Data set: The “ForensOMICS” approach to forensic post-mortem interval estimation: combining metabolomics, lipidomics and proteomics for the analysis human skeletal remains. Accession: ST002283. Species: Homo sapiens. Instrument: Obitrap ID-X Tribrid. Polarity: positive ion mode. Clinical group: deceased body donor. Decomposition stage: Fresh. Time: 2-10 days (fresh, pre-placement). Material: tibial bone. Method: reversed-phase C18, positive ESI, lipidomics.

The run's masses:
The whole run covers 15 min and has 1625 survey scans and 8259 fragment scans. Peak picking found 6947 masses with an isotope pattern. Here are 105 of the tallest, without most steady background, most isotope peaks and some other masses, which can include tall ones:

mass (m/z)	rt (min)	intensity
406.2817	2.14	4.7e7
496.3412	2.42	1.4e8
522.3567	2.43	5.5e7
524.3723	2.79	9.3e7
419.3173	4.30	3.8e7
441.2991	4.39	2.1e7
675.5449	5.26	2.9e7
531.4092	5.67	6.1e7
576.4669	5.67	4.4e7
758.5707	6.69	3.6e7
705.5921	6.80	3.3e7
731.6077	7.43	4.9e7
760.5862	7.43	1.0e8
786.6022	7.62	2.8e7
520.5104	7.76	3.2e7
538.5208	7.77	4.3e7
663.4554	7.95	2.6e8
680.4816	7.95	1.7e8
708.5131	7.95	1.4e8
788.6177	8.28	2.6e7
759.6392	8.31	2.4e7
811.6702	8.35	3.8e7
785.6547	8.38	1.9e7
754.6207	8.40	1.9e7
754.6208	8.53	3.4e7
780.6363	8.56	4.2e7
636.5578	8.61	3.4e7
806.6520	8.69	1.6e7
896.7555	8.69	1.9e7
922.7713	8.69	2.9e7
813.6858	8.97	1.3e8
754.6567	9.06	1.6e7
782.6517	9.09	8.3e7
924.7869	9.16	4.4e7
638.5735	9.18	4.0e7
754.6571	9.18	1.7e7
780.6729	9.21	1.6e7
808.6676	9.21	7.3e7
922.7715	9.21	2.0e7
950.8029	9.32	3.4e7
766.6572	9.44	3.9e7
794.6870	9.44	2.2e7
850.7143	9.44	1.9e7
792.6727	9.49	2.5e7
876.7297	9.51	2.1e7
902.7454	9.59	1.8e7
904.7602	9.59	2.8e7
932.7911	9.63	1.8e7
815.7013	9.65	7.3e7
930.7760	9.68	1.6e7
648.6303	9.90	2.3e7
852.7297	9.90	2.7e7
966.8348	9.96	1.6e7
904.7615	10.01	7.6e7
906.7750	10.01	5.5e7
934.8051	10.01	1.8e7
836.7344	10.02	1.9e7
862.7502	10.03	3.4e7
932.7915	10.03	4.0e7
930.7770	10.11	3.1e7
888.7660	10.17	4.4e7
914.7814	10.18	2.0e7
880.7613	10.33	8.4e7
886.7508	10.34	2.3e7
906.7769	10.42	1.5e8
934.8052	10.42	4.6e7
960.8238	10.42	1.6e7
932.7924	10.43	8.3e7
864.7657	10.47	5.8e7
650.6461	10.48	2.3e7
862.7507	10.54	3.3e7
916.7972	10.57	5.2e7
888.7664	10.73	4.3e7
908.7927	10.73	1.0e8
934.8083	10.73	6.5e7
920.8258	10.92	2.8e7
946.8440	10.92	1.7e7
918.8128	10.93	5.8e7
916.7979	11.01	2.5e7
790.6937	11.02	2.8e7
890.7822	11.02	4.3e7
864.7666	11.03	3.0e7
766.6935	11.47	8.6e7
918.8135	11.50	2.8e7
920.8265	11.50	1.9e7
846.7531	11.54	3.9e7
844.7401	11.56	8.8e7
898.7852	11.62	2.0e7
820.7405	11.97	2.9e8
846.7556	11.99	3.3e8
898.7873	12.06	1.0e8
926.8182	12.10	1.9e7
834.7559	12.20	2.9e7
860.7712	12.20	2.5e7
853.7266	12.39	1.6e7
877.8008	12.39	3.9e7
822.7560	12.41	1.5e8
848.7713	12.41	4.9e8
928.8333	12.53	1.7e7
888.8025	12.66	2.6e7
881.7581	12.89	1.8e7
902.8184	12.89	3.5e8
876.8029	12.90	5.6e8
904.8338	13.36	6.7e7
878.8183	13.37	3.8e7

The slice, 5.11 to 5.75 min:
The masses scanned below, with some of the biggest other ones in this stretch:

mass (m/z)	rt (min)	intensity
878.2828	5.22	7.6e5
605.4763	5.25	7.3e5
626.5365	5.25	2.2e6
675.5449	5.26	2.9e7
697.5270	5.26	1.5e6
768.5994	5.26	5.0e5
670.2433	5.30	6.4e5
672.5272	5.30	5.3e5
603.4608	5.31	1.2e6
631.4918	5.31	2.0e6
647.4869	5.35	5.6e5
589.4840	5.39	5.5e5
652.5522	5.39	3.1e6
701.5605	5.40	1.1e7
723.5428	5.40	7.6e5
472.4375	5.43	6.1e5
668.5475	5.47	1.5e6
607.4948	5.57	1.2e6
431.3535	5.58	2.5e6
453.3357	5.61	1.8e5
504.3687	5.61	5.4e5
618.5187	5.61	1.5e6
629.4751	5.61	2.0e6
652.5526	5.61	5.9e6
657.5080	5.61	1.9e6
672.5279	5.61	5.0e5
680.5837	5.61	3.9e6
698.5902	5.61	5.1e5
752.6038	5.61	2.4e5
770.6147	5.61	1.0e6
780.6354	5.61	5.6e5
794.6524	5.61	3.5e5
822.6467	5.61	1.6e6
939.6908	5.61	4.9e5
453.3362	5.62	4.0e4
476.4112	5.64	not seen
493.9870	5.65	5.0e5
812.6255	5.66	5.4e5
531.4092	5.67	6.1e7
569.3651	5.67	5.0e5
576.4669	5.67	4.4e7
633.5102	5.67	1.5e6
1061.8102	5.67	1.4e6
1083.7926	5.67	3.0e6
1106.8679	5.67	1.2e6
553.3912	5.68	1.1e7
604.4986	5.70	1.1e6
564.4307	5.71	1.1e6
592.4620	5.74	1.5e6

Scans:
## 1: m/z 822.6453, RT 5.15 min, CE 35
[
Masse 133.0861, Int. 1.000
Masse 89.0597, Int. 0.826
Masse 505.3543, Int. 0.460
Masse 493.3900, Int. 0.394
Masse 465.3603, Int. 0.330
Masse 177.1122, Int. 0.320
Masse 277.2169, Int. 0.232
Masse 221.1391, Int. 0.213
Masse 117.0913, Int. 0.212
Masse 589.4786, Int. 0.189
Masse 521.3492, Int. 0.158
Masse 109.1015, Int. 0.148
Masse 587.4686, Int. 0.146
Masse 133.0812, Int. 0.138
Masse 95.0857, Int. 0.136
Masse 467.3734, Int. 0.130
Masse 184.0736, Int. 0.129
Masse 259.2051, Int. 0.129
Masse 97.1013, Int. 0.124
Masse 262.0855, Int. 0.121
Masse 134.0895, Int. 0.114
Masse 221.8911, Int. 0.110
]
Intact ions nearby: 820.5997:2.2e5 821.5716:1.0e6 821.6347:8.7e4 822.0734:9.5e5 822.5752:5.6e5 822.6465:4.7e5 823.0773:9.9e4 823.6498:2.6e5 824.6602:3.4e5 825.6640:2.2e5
Fragments with one fitting formula: 117.0913 C6H13O2+, 109.1015 C8H13+, 97.1013 C7H13+, 95.0857 C7H11+, 89.0597 C4H9O2+. Often a marker: 89.0597 (polyethylene glycol unit); isomers are possible. The spectrum may be mixed.

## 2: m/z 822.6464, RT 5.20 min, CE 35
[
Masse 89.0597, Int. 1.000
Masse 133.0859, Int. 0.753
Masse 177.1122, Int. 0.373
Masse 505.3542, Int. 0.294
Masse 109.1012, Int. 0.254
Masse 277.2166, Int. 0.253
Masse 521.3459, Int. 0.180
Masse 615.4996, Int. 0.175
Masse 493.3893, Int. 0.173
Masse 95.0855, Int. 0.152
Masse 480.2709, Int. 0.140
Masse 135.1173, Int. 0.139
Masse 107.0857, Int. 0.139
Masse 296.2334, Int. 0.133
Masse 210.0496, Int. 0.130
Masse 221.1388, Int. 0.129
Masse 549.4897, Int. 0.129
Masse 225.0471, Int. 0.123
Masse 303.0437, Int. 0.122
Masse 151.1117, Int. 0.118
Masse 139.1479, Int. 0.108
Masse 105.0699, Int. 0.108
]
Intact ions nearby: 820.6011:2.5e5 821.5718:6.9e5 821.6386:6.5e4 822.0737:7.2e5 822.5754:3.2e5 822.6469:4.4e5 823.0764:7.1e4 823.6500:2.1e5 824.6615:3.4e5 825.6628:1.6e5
Fragments with one fitting formula: 151.1117 C10H15O+, 139.1479 C10H19+, 135.1173 C10H15+, 109.1012 C8H13+, 107.0857 C8H11+, 105.0699 C8H9+, 95.0855 C7H11+, 89.0597 C4H9O2+. Often a marker: 89.0597 (polyethylene glycol unit); isomers are possible. The spectrum may be mixed.

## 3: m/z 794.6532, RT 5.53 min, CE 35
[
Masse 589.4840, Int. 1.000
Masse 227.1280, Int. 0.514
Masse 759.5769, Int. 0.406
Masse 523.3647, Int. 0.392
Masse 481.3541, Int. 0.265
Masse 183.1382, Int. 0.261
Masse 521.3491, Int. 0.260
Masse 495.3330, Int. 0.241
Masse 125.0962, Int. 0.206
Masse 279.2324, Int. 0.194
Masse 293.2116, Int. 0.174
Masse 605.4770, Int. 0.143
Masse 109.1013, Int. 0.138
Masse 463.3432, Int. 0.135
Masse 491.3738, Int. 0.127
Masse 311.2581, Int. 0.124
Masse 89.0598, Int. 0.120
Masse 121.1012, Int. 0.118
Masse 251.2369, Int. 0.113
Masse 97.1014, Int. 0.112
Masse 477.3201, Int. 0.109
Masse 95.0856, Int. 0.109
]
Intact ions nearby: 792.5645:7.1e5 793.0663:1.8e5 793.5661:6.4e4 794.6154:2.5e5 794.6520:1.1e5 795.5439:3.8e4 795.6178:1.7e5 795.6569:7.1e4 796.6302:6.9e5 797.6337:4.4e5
Tentative composition C47H88NO8+. The spectrum may be mixed.
Peak assignments:
- 605.4770: C37H65O6+
- 589.4840: C37H65O5+
- 523.3647: C30H51O7+
- 495.3330: C28H47O7+
- 491.3738: C30H51O5+
- 481.3541: C28H49O6+
- 463.3432: C28H47O5+
- 311.2581: C19H35O3+
- 293.2116: C18H29O3+
- 279.2324: C18H31O2+
- 251.2369: C17H31O+
- 227.1280: C12H19O4+
- 183.1382: C11H19O2+
- 125.0962: C8H13O+
- 121.1012: C9H13+
- 109.1013: C8H13+
- 97.1014: C7H13+
- 95.0856: C7H11+

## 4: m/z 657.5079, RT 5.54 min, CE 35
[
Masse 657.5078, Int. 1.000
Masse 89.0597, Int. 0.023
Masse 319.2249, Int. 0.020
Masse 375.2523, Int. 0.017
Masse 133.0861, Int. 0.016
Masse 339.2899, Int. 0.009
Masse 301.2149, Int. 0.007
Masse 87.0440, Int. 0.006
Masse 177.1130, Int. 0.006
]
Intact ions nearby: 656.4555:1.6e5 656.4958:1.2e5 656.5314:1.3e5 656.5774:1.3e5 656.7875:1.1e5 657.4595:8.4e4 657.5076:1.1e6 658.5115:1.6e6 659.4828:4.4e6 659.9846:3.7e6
Fragments with one fitting formula: 89.0597 C4H9O2+, 87.0440 C4H7O2+. Often a marker: 89.0597 (polyethylene glycol unit); isomers are possible.

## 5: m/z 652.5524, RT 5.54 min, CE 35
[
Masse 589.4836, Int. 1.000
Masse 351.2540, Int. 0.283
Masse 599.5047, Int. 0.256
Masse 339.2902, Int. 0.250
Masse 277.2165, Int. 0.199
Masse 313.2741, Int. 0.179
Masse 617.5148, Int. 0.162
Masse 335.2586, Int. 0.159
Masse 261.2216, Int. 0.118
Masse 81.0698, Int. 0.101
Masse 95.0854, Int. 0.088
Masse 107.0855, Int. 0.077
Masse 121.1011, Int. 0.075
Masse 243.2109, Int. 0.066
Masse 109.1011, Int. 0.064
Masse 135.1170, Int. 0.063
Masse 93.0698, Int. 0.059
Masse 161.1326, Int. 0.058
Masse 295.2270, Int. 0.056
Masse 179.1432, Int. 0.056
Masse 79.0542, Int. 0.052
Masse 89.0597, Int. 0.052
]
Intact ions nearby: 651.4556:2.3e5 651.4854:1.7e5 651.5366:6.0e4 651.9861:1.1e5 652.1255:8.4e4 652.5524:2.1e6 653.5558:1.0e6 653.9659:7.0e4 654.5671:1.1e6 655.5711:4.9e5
Likely formula C39H70O6 ([M+NH4]+, ion C39H74NO6+).
Peak assignments:
- 617.5148: C39H69O5+
- 599.5047: C39H67O4+
- 589.4836: C37H65O5+
- 351.2540: C21H35O4+
- 339.2902: C21H39O3+
- 335.2586: C21H35O3+
- 313.2741: C19H37O3+
- 295.2270: C18H31O3+
- 277.2165: C18H29O2+
- 261.2216: C18H29O+
- 243.2109: C18H27+
- 179.1432: C12H19O+
- 161.1326: C12H17+
- 135.1170: C10H15+
- 121.1011: C9H13+
- 109.1011: C8H13+
- 107.0855: C8H11+
- 95.0854: C7H11+
- 93.0698: C7H9+
- 81.0698: C6H9+
- 79.0542: C6H7+

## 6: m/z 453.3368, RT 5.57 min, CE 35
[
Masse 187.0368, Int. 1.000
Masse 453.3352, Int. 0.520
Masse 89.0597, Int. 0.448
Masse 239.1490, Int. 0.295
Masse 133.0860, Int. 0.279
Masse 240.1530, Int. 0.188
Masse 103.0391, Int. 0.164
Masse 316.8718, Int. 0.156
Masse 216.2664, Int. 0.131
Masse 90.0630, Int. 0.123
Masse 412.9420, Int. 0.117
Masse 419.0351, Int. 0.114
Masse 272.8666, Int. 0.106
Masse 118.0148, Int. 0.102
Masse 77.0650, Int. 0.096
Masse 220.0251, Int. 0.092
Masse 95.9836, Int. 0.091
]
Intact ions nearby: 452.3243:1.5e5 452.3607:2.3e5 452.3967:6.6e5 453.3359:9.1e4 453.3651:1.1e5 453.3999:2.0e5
Tentative composition C30H45O3+. This spectrum alone may not be enough to confirm it. Some main peaks are unassigned, so the spectrum may be mixed. The spectrum may be mixed.

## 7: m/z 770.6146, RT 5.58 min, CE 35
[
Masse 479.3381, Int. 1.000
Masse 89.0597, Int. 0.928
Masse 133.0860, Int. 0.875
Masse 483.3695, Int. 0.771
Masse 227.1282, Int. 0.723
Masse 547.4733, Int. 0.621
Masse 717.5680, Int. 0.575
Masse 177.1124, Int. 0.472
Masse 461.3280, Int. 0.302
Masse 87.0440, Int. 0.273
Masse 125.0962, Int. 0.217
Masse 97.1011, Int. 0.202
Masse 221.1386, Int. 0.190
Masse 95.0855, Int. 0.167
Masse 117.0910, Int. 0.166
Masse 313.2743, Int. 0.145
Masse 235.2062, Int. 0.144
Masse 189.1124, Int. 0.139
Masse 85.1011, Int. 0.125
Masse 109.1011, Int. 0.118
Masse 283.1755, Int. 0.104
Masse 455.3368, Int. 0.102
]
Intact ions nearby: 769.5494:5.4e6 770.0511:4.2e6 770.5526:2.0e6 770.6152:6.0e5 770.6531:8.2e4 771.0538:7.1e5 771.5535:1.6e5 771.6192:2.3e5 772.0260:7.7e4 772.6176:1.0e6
Fragments with one fitting formula: 125.0962 C8H13O+, 117.0910 C6H13O2+, 109.1011 C8H13+, 97.1011 C7H13+, 95.0855 C7H11+, 89.0597 C4H9O2+, 87.0440 C4H7O2+, 85.1011 C6H13+. Often a marker: 89.0597 (polyethylene glycol unit); isomers are possible. The spectrum may be mixed.

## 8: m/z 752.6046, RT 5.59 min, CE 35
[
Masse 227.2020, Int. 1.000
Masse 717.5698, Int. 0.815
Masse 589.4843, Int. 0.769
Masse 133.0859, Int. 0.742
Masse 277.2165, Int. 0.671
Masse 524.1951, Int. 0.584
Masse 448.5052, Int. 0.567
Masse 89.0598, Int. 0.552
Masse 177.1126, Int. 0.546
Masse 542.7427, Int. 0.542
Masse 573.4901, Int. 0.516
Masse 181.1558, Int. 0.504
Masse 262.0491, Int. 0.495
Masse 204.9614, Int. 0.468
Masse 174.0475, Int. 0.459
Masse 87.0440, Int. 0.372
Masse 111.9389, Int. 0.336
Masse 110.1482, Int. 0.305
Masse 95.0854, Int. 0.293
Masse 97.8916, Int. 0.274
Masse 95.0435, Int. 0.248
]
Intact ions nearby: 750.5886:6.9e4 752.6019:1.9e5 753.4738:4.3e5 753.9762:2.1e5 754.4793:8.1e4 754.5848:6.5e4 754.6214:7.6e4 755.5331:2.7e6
Fragments with one fitting formula: 95.0854 C7H11+, 89.0598 C4H9O2+, 87.0440 C4H7O2+. Often a marker: 89.0598 (polyethylene glycol unit); isomers are possible.

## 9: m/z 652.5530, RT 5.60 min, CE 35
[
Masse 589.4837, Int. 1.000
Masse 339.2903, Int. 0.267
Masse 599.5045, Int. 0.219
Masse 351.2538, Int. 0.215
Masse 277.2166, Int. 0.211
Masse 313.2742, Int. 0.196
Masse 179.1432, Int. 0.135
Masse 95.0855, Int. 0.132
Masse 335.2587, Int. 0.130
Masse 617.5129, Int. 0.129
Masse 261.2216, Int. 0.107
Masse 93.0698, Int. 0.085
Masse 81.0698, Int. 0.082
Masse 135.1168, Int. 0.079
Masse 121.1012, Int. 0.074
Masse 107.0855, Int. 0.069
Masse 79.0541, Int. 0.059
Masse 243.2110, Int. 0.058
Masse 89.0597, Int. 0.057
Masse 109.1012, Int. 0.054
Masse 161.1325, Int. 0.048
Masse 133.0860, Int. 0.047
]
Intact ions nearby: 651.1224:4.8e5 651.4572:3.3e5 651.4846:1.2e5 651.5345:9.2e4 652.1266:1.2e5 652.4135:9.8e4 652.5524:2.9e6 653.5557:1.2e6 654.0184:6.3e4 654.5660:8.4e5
Likely formula C39H70O6 ([M+NH4]+, ion C39H74NO6+). Likely class: Glycerolipids.
Peak assignments:
- 617.5129: C39H69O5+
- 599.5045: C39H67O4+
- 589.4837: C37H65O5+
- 351.2538: C21H35O4+
- 339.2903: C21H39O3+
- 335.2587: C21H35O3+
- 313.2742: C19H37O3+
- 277.2166: C18H29O2+
- 261.2216: C18H29O+
- 243.2110: C18H27+
- 179.1432: C12H19O+
- 161.1325: C12H17+
- 135.1168: C10H15+
- 121.1012: C9H13+
- 109.1012: C8H13+
- 107.0855: C8H11+
- 95.0855: C7H11+
- 93.0698: C7H9+
- 81.0698: C6H9+
- 79.0541: C6H7+

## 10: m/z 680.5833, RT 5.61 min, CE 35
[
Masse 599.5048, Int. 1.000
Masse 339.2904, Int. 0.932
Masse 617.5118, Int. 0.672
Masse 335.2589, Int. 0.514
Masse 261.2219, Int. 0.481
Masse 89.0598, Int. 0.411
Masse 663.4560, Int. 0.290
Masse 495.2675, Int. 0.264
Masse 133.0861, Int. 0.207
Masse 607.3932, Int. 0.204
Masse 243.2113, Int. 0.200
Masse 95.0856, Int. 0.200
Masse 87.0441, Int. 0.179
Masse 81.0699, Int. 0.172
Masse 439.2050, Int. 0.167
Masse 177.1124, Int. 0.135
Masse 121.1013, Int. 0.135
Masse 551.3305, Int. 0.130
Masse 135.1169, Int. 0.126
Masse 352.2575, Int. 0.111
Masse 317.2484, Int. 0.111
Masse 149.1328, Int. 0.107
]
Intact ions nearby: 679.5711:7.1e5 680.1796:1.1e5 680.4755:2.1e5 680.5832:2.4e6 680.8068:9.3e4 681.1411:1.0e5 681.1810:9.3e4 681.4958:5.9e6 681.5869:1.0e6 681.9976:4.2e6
Likely formula C41H74O6 ([M+NH4]+, ion C41H78NO6+).
Peak assignments:
- 617.5118: C39H69O5+
- 599.5048: C39H67O4+
- 339.2904: C21H39O3+
- 335.2589: C21H35O3+
- 317.2484: C21H33O2+
- 261.2219: C18H29O+
- 243.2113: C18H27+
- 149.1328: C11H17+
- 135.1169: C10H15+
- 121.1013: C9H13+
- 95.0856: C7H11+
- 87.0441: C4H7O2+
- 81.0699: C6H9+

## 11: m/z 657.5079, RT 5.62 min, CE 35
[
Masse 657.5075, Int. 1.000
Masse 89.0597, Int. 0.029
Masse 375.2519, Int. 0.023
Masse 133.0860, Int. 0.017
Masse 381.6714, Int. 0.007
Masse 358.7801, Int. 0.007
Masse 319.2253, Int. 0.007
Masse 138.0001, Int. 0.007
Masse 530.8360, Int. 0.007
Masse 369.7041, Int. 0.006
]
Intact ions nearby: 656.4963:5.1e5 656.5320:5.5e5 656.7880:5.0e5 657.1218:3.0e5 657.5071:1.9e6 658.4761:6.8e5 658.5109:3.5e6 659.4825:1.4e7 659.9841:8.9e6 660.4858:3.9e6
Elutes with scan 5, and the two masses fit one molecule, C39H70O6, as [M+NH4]+ there and [M+Na]+ here. Going by this scan only: Fragments with one fitting formula: 89.0597 C4H9O2+. Often a marker: 89.0597 (polyethylene glycol unit); isomers are possible.

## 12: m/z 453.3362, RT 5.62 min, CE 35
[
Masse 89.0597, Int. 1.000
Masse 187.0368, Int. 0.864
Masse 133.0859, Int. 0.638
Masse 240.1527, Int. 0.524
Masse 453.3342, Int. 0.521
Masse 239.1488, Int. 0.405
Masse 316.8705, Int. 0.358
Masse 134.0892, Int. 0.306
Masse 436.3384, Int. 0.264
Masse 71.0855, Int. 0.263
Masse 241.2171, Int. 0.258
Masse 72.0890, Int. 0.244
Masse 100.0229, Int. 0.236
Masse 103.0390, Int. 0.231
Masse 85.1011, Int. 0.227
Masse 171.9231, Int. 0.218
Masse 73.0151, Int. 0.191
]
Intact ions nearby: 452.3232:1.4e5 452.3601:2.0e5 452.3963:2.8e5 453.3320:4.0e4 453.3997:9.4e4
Tentative composition C28H46NaO3+. Another ion of the same compound would help confirm this. The spectrum may be mixed.
Peak assignments:
- 453.3342: C28H46NaO3+ (precursor)
- 241.2171: C15H29O2+
- 187.0368: C9H8NaO3+
- 103.0390: C4H7O3+
- 85.1011: C6H13+
- 71.0855: C5H11+

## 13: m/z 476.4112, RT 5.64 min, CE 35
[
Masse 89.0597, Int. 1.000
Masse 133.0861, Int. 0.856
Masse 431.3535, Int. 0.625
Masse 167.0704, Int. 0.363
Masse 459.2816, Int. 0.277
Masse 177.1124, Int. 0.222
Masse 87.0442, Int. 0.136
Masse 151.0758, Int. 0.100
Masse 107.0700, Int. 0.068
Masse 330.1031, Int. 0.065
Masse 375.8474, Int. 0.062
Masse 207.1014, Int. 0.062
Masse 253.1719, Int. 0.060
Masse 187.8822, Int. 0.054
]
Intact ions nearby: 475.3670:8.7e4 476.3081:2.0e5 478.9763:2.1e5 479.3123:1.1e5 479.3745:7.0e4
Mass differences fit C2H7N to 431.3535. Fragments with one fitting formula: 151.0758 C9H11O2+, 107.0700 C4H11O3+, 89.0597 C4H9O2+, 87.0442 C4H7O2+. Often a marker: 89.0597 (polyethylene glycol unit); isomers are possible.

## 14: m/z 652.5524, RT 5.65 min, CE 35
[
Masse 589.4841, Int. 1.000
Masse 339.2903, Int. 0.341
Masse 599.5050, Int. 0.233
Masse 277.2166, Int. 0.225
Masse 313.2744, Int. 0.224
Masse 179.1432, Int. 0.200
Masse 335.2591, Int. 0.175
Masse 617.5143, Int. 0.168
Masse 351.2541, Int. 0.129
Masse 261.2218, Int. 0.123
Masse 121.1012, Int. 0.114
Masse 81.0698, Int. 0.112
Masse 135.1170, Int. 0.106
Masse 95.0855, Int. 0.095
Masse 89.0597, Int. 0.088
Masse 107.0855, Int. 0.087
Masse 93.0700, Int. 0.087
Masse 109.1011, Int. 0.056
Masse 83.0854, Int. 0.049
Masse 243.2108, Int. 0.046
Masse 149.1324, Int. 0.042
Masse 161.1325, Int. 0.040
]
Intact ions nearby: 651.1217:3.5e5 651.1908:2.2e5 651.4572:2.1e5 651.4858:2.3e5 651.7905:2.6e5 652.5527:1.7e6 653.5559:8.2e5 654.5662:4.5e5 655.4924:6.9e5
Likely formula C39H70O6 ([M+NH4]+, ion C39H74NO6+).
Peak assignments:
- 617.5143: C39H69O5+
- 599.5050: C39H67O4+
- 589.4841: C37H65O5+
- 351.2541: C21H35O4+
- 339.2903: C21H39O3+
- 335.2591: C21H35O3+
- 313.2744: C19H37O3+
- 277.2166: C18H29O2+
- 261.2218: C18H29O+
- 243.2108: C18H27+
- 179.1432: C12H19O+
- 149.1324: C11H17+
- 135.1170: C10H15+
- 121.1012: C9H13+
- 109.1011: C8H13+
- 107.0855: C8H11+
- 95.0855: C7H11+
- 93.0700: C7H9+
- 83.0854: C6H11+
- 81.0698: C6H9+

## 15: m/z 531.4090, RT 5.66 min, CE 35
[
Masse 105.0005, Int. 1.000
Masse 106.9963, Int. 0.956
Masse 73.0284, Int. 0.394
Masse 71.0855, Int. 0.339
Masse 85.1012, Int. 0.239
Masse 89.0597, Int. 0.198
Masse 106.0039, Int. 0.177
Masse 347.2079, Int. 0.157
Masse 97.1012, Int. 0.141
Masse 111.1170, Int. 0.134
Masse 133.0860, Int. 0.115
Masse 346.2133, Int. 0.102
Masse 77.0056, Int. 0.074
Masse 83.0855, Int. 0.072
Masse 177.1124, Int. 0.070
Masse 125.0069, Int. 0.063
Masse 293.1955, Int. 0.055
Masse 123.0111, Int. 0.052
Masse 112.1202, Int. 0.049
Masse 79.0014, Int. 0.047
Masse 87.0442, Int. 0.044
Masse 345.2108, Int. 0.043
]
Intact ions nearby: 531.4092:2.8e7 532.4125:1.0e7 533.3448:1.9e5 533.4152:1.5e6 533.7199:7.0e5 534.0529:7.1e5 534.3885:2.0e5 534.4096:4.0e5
Likely formula C30H58O5S ([M+H]+, ion C30H59O5S+).
Peak assignments:
- 345.2108: C18H33O4S+
- 123.0111: C3H7O3S+
- 111.1170: C8H15+
- 105.0005: C3H5O2S+
- 97.1012: C7H13+
- 87.0442: C4H7O2+
- 85.1012: C6H13+
- 83.0855: C6H11+
- 77.0056: C2H5OS+
- 73.0284: C3H5O2+
- 71.0855: C5H11+
Ranked candidates for C30H58O5S [M+H]+:
- 27% Didodecyl 3,3'-sulphinylbispropionate, CCCCCCCCCCCCOC(=O)CC[S+]([O-])CCC(=O)OCCCCCCCCCCCC
- 6% CCCCCCCCCCCCOC(=O)CCSCCC(=O)OCCCCCCCCCCCCO (in silico)
- 67% other

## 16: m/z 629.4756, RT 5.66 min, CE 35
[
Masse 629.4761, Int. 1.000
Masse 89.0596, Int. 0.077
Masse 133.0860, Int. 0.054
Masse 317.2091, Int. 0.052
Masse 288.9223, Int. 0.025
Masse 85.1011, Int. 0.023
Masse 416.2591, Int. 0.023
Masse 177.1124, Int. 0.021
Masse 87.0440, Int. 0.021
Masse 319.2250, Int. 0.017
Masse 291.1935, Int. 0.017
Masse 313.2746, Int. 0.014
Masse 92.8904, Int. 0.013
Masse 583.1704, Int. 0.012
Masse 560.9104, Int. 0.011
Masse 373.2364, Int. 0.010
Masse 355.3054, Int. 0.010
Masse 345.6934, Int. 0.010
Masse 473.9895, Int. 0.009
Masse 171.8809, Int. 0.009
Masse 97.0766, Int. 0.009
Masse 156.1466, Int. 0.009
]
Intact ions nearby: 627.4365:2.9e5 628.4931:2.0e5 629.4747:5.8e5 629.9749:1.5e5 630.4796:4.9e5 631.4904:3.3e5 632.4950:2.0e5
Tentative composition C37H66NaO6+.
Peak assignments:
- 629.4761: C37H66NaO6+ (precursor)
- 373.2364: C21H34NaO4+
- 319.2250: C18H32NaO3+
- 317.2091: C18H30NaO3+
- 313.2746: C19H37O3+
- 291.1935: C16H28NaO3+
- 87.0440: C4H7O2+
- 85.1011: C6H13+

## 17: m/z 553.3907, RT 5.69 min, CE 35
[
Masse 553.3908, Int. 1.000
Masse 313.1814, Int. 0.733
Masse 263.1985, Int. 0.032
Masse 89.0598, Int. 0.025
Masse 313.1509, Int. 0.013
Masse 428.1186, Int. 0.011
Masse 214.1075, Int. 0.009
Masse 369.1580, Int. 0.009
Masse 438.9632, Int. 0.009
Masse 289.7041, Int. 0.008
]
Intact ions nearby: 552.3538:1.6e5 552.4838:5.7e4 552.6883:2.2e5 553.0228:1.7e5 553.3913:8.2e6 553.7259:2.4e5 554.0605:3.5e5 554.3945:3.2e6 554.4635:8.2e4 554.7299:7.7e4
Appears at about the same time as scan 15, and together they fit one molecule, C30H58O5S, as [M+H]+ there and [M+Na]+ here. The ion is then C30H58NaO5S+.
Peak assignments:
- 553.3908: C30H58NaO5S+ (precursor)
- 313.1814: C15H30NaO3S+
- 263.1985: C15H28NaO2+
Ranked candidates for C30H58O5S [M+Na]+:
- 37% Didodecyl 3,3'-sulphinylbispropionate, CCCCCCCCCCCCOC(=O)CC[S+]([O-])CCC(=O)OCCCCCCCCCCCC
- 63% other

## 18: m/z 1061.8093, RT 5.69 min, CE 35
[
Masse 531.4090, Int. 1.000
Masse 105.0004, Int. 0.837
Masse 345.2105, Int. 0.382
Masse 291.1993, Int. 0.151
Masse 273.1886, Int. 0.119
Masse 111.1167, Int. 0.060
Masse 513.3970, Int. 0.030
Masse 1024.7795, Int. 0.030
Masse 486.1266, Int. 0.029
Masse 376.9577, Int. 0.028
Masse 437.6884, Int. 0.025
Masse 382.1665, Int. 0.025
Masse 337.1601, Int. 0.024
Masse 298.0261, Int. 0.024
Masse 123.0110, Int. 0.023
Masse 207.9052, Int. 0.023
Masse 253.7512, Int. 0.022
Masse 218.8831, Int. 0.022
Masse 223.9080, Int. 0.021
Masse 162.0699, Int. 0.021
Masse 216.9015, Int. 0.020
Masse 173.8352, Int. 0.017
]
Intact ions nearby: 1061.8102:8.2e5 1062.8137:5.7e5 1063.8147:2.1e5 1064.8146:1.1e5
Elutes with scan 15, and the two masses fit one molecule, C30H58O5S, as [M+H]+ there and [2M+H]+ here. The ion is then C60H117O10S2+.
Peak assignments:
- 345.2105: C18H33O4S+
- 291.1993: C15H31O3S+
- 273.1886: C15H29O2S+
- 111.1167: C8H15+
- 105.0004: C3H5O2S+

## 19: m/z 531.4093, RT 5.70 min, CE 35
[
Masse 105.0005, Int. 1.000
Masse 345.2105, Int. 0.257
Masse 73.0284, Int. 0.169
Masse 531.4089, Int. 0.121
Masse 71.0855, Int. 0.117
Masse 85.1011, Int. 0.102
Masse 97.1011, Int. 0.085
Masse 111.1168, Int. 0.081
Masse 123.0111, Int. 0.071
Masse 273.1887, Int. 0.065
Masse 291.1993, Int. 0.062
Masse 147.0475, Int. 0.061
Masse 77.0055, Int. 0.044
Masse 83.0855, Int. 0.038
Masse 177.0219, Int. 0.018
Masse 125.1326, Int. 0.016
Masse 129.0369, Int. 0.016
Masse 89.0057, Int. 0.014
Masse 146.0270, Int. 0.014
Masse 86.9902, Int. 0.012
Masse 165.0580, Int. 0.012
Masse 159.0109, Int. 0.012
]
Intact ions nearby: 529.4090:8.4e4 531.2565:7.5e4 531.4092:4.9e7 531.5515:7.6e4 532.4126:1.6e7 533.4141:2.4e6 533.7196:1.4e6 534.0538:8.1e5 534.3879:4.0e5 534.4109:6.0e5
Composition C30H59O5S+; not identified further. Likely class: Carboxylic acids and derivatives.
Peak assignments:
- 531.4089: C30H59O5S+ (precursor)
- 345.2105: C18H33O4S+
- 291.1993: C15H31O3S+
- 273.1887: C15H29O2S+
- 147.0475: C6H11O2S+
- 123.0111: C3H7O3S+
- 111.1168: C8H15+
- 105.0005: C3H5O2S+
- 97.1011: C7H13+
- 85.1011: C6H13+
- 77.0055: C2H5OS+
- 73.0284: C3H5O2+
- 71.0855: C5H11+

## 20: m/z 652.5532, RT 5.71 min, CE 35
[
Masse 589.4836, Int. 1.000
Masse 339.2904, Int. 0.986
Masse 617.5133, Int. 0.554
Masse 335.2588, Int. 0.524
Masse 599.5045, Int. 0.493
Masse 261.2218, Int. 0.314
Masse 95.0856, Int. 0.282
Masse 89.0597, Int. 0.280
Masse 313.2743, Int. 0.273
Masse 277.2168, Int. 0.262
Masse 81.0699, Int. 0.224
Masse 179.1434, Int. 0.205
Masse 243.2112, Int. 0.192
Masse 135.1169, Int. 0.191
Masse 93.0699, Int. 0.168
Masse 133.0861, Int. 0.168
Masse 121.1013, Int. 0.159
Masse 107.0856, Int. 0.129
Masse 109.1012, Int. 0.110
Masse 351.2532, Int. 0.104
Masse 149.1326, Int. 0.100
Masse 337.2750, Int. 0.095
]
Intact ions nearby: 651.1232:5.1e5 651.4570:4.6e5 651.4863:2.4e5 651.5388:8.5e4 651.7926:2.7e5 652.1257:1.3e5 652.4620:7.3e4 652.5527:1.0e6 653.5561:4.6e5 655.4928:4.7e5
Tentative composition C39H74NO6+.
Peak assignments:
- 617.5133: C39H69O5+
- 599.5045: C39H67O4+
- 589.4836: C37H65O5+
- 351.2532: C21H35O4+
- 339.2904: C21H39O3+
- 337.2750: C21H37O3+
- 335.2588: C21H35O3+
- 313.2743: C19H37O3+
- 277.2168: C18H29O2+
- 261.2218: C18H29O+
- 243.2112: C18H27+
- 179.1434: C12H19O+
- 149.1326: C11H17+
- 135.1169: C10H15+
- 121.1013: C9H13+
- 109.1012: C8H13+
- 107.0856: C8H11+
- 95.0856: C7H11+
- 93.0699: C7H9+
- 81.0699: C6H9+

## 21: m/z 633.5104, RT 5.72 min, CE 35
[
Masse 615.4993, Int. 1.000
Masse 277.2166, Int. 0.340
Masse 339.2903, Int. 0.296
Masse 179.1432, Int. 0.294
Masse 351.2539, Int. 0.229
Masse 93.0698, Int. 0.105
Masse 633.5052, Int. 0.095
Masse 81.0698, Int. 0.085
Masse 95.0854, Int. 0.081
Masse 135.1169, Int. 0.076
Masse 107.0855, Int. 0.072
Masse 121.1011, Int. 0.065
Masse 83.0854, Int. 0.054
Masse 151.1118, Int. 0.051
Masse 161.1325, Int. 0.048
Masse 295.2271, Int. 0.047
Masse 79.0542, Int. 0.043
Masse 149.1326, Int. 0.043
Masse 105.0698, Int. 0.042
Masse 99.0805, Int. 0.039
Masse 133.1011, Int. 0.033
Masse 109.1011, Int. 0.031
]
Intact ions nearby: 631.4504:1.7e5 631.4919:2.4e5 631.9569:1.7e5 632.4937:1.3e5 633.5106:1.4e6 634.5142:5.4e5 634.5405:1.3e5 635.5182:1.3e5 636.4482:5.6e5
Tentative composition C39H69O6+.
Peak assignments:
- 633.5052: C39H69O6+ (precursor)
- 615.4993: C39H67O5+
- 351.2539: C21H35O4+
- 339.2903: C21H39O3+
- 295.2271: C18H31O3+
- 277.2166: C18H29O2+
- 179.1432: C12H19O+
- 161.1325: C12H17+
- 151.1118: C10H15O+
- 149.1326: C11H17+
- 135.1169: C10H15+
- 121.1011: C9H13+
- 107.0855: C8H11+
- 105.0698: C8H9+
- 95.0854: C7H11+
- 93.0698: C7H9+
- 83.0854: C6H11+
- 81.0698: C6H9+
- 79.0542: C6H7+

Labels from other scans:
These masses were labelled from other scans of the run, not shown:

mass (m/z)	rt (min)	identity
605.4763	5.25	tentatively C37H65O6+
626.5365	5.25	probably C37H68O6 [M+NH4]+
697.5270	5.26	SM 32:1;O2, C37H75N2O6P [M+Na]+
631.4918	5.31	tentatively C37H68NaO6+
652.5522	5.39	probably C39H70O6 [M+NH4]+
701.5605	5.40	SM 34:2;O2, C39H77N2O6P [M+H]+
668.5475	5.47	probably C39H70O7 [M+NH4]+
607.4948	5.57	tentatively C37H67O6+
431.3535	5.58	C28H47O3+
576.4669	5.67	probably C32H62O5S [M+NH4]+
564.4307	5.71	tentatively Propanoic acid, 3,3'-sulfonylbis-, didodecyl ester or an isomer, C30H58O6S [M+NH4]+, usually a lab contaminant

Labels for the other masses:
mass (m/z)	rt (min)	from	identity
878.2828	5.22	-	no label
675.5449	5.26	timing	probably [M+H]+ of the molecule that gives 697.5270 (SM 32:1;O2)
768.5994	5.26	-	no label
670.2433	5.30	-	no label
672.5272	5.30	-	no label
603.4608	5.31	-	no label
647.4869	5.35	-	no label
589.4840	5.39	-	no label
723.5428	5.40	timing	probably [M+Na]+ of the molecule that gives 701.5605 (SM 34:2;O2)
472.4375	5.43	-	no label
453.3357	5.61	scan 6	tentatively C30H45O3+ (the spectrum may be mixed)
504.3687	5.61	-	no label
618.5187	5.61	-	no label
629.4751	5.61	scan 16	tentatively C37H66NaO6+
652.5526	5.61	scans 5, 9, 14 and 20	probably C39H70O6 [M+NH4]+
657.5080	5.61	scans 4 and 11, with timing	probably [M+Na]+ of the molecule that gives 652.5526 (C39H70O6)
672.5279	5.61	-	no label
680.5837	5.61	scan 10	probably C41H74O6 [M+NH4]+
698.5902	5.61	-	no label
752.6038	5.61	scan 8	no label
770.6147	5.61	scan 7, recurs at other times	no label (perhaps background, or a peak's tail)
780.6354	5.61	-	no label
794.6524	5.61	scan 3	tentatively C47H88NO8+ (the spectrum may be mixed)
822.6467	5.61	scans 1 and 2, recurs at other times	no label (perhaps background, or a peak's tail)
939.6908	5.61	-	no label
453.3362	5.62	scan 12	tentatively C28H46NaO3+ (the spectrum may be mixed)
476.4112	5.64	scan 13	no label
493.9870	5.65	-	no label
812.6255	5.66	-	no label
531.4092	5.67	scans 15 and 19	probably C30H58O5S [M+H]+
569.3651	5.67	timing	probably [M+K]+ of the molecule that gives 531.4092 (C30H58O5S)
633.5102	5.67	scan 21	tentatively C39H69O6+
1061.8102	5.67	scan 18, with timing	probably [2M+H]+ of the molecule that gives 531.4092 (C30H58O5S)
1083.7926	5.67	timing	probably [2M+Na]+ of the molecule that gives 531.4092 (C30H58O5S)
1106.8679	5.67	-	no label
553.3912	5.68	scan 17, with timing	probably [M+Na]+ of the molecule that gives 531.4092 (C30H58O5S)
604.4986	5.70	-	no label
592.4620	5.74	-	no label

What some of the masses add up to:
- At 5.26 min, 2 masses probably come from one molecule, SM 32:1;O2 (C37H75N2O6P): 697.5270 [M+Na]+ and 675.5449 [M+H]+.
- At 5.40 min, 2 masses probably come from one molecule, SM 34:2;O2 (C39H77N2O6P): 701.5605 [M+H]+ and 723.5428 [M+Na]+.
- At 5.61 min, 2 masses probably come from one molecule, C39H70O6: 652.5526 [M+NH4]+ and 657.5080 [M+Na]+.
- At 5.67 min, 5 masses probably come from one molecule, C30H58O5S: 531.4092 [M+H]+, 553.3912 [M+Na]+, 569.3651 [M+K]+, 1061.8102 [2M+H]+ and 1083.7926 [2M+Na]+.